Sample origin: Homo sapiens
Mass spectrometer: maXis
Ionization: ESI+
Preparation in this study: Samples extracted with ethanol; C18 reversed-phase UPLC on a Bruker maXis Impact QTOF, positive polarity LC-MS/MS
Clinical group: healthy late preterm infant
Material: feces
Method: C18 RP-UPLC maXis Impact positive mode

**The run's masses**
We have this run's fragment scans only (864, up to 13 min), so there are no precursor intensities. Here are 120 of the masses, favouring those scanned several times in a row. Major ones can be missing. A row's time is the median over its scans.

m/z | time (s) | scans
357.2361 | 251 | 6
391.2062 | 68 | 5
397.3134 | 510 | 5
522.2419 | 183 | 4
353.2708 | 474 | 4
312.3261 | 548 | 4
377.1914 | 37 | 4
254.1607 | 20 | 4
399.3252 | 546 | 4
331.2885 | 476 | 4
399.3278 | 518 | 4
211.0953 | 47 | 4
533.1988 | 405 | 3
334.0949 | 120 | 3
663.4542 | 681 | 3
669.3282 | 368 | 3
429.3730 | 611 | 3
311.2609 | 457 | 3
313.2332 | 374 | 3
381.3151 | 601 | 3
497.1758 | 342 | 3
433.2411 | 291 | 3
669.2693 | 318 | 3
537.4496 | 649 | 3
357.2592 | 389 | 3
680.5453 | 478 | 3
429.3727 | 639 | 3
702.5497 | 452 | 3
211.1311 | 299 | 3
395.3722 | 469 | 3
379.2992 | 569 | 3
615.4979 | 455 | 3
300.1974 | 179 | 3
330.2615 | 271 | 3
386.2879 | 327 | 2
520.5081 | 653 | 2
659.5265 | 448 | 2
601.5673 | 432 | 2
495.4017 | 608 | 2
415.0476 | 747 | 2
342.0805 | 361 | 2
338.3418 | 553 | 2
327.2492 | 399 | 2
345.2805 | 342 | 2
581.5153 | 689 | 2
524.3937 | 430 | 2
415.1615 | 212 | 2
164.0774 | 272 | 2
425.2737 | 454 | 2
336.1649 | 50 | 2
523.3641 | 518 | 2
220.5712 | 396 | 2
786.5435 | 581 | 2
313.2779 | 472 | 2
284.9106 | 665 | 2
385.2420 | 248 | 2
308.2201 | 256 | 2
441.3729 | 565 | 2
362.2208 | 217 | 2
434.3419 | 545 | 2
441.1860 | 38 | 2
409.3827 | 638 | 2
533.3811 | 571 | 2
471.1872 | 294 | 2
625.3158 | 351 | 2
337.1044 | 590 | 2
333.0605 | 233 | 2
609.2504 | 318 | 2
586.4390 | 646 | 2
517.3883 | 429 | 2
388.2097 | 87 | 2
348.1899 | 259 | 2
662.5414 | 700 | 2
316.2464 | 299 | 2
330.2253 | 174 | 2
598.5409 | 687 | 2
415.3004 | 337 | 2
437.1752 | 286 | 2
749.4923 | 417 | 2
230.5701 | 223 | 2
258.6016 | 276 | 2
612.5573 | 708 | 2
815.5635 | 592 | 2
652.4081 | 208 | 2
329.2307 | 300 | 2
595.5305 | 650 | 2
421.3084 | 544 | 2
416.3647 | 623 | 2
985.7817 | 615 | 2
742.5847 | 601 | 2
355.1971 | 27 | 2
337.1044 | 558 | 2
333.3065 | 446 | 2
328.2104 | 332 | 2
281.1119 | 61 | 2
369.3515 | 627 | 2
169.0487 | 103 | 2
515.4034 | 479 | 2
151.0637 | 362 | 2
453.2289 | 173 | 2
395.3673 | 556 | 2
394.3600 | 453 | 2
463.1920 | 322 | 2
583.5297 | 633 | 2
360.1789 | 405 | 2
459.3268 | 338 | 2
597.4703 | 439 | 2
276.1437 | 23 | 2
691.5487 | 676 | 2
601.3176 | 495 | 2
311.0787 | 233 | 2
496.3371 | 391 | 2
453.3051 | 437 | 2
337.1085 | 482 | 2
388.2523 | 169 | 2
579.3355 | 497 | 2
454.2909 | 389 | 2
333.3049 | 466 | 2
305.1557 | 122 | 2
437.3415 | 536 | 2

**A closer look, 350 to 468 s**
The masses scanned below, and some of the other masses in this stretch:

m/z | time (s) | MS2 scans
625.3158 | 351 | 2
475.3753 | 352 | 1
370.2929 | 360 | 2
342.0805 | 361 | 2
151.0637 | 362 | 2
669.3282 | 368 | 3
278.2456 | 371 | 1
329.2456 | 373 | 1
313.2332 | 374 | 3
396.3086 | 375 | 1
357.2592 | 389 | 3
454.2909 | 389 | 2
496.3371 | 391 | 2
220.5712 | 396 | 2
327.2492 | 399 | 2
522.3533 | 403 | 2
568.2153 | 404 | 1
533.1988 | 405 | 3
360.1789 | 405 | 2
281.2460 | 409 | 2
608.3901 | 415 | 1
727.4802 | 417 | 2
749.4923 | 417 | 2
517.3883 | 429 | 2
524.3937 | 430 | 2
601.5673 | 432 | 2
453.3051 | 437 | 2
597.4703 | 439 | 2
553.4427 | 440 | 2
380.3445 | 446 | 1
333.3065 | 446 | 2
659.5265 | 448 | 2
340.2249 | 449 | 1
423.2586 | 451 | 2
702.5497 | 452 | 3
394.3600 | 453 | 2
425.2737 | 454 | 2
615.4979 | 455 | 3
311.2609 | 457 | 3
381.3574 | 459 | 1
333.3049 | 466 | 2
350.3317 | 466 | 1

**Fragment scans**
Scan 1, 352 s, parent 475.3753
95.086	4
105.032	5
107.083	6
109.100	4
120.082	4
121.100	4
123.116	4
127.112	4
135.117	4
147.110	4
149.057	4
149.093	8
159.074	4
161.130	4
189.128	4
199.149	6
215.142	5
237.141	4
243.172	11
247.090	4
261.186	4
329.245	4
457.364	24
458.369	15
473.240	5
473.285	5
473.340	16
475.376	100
Precursor loses H2O to 457.364. Small ions: 147.110 C6H15N2O2+, 135.117 C10H15+, 95.086 C7H11+.

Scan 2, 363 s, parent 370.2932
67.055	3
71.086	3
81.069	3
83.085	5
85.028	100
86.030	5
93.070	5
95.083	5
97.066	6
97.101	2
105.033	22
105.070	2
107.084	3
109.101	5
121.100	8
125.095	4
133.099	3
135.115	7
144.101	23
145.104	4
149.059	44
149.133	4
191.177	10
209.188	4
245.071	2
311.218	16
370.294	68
acylcarnitine; CAR 14:1; C21H39NO4; [M+H]+.

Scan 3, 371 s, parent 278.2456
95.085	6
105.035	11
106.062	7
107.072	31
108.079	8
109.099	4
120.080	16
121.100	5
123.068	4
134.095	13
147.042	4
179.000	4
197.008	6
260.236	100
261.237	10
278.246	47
Ion C18H32NO+, likely [M+H]+ of C18H31NO; structure open. (p = 0.96).
Chance of each structure for C18H31NO [M+H]+:
2-(decylamino)-1-phenylethanol, CCCCCCCCCCNCC(O)c1ccccc1: 0.10
none of these: 0.90

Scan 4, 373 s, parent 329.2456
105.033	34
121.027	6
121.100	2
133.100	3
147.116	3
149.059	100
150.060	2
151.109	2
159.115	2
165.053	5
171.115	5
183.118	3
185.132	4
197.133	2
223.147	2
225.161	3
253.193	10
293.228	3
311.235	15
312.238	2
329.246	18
Assigned product ions: 149.059 C9H9O2+, 105.033 C7H5O+. Ion C22H33O2+, likely [M+H]+ of C22H32O2; structure open. (p = 0.76)

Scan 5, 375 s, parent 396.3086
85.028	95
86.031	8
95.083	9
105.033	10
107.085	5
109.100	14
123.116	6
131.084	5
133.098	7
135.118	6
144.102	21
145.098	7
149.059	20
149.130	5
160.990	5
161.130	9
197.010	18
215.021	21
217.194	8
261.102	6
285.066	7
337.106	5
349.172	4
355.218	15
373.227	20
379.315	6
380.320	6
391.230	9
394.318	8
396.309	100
Peaks explained: 144.102 C7H14NO2+, 85.028 C4H5O2+. Ion formula C23H42NO4+; adduct and structure open. (p = 0.99)

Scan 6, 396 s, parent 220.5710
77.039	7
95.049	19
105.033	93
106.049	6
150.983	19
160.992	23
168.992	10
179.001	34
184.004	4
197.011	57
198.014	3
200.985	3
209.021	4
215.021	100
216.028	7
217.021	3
Unassigned.

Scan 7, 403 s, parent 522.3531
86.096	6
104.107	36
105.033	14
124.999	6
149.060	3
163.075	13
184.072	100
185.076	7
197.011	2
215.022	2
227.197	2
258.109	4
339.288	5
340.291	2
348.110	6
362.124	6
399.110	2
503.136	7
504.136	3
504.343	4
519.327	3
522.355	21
Lipid: LPC 18:1 (C26H52NO7P, [M+H]+).

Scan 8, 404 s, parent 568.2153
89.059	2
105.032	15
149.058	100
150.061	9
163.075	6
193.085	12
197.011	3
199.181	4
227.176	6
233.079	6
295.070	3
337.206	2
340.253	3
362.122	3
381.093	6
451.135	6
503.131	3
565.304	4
Ion C30H34NO10+, likely [M+NH4]+ of C30H30O10; structure open. (p = 0.95).
Chance of each structure for C30H30O10 [M+NH4]+:
O=C(OCCOCCOC(=O)c1ccccc1C(=O)OCCOCCOC(=O)c1ccccc1)c1ccccc1 (in silico): 0.19
none of these: 0.81

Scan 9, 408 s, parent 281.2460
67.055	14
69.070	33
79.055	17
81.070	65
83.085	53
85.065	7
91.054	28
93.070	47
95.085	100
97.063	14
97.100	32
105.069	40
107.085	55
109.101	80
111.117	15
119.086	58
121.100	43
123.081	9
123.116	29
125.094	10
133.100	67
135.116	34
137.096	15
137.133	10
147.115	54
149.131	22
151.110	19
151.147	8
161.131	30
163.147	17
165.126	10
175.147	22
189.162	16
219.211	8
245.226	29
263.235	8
Fragment formulas: 133.100 C10H13+, 109.101 C8H13+, 95.085 C7H11+, 81.070 C6H9+. Ion formula C18H33O2+; adduct and structure open. (p = 1.00) Likely class: Fatty Acyls.

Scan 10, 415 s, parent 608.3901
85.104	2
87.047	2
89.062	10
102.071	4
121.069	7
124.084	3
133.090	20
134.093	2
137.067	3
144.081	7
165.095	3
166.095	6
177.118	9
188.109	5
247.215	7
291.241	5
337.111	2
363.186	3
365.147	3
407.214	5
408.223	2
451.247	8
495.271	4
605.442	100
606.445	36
Ion formula probably C26H58NO14+. This scan alone may not settle the call. Much of the strong signal is not assigned to this ion.

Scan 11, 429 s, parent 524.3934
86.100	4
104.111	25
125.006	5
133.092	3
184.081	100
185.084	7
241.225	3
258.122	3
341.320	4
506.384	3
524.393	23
Candidate ion formulas, none certain: C30H54NO6+ 0.81. The first would be C30H53NO6 as [M+H]+. If C30H54NO6+: peaks explained: 341.320 C25H41+, 184.081 C5H14NO6+.

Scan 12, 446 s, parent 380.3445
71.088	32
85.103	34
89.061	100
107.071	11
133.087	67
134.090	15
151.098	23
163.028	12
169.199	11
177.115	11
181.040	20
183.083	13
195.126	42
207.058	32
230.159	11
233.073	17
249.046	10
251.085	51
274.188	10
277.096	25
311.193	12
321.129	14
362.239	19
Ion formula probably C22H47NNaO2+. This ion alone may not settle the call. Much of the strong signal is not assigned to this ion.

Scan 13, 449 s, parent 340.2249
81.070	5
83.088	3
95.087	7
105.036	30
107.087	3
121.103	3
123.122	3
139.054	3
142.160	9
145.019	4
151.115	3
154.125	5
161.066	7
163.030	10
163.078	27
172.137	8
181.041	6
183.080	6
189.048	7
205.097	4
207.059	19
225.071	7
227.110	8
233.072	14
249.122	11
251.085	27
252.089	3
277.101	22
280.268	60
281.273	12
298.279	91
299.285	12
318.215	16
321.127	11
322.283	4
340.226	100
Ion formula probably C22H30NO2+. This spectrum alone may not be enough to confirm it. Much of the strong signal is not assigned to this ion.

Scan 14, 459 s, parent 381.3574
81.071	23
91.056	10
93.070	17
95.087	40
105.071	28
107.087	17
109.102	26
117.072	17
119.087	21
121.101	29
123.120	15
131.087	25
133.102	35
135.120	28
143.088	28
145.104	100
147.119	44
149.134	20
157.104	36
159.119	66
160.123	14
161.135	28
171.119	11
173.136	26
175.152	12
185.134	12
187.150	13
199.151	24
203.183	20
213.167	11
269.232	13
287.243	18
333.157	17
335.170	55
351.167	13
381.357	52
Small ions: 121.101 C9H13+, 109.102 C8H13+, 93.070 C7H9+, 81.071 C6H9+.

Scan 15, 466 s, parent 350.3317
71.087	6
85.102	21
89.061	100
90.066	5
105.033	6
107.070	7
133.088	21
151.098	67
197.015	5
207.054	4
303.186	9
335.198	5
Small ions: 89.061 C4H9O2+, 85.102 C6H13+. Often a marker: 89.061 (polyethylene glycol unit); isomers are possible.

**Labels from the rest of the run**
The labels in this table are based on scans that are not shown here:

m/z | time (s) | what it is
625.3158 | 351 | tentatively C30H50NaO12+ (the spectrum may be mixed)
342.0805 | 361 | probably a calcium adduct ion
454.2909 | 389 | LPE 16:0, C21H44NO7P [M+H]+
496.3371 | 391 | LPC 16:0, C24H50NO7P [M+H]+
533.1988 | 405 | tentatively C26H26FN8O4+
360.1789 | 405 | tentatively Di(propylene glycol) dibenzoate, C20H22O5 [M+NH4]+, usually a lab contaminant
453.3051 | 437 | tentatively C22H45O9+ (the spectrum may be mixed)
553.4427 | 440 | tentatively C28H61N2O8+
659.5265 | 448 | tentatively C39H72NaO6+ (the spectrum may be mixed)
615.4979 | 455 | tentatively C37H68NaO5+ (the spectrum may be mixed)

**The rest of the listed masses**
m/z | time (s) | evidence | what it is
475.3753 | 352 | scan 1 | unassigned
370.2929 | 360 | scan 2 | CAR 14:1, C21H39NO4 [M+H]+
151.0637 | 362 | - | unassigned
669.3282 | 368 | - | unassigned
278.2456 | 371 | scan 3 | probably C18H31NO [M+H]+
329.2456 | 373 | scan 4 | probably C22H32O2 [M+H]+
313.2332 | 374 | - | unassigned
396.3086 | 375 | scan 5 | C23H42NO4+
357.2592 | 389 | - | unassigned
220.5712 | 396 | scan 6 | unassigned
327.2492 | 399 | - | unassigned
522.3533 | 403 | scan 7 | LPC 18:1, C26H52NO7P [M+H]+
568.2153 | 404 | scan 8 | probably C30H30O10 [M+NH4]+
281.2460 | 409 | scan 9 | C18H33O2+
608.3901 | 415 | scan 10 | tentatively C26H58NO14+ (the spectrum may be mixed)
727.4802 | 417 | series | probably an ethoxylated polymer, one of a series 44.026 Da apart in neutral mass
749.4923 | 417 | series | probably an ethoxylated polymer, one of a series 44.026 Da apart in neutral mass
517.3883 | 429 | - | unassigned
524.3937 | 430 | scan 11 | unassigned
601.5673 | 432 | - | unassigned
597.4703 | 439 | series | probably an ethoxylated polymer, one of a series 44.026 Da apart in neutral mass
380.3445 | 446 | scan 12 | tentatively C22H47NNaO2+ (the spectrum may be mixed)
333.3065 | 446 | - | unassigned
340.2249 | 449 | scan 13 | tentatively C22H30NO2+ (the spectrum may be mixed)
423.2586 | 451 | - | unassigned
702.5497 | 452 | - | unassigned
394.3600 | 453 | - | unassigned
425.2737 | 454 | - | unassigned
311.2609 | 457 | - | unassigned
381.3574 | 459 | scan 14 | unassigned
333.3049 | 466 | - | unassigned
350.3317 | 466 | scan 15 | unassigned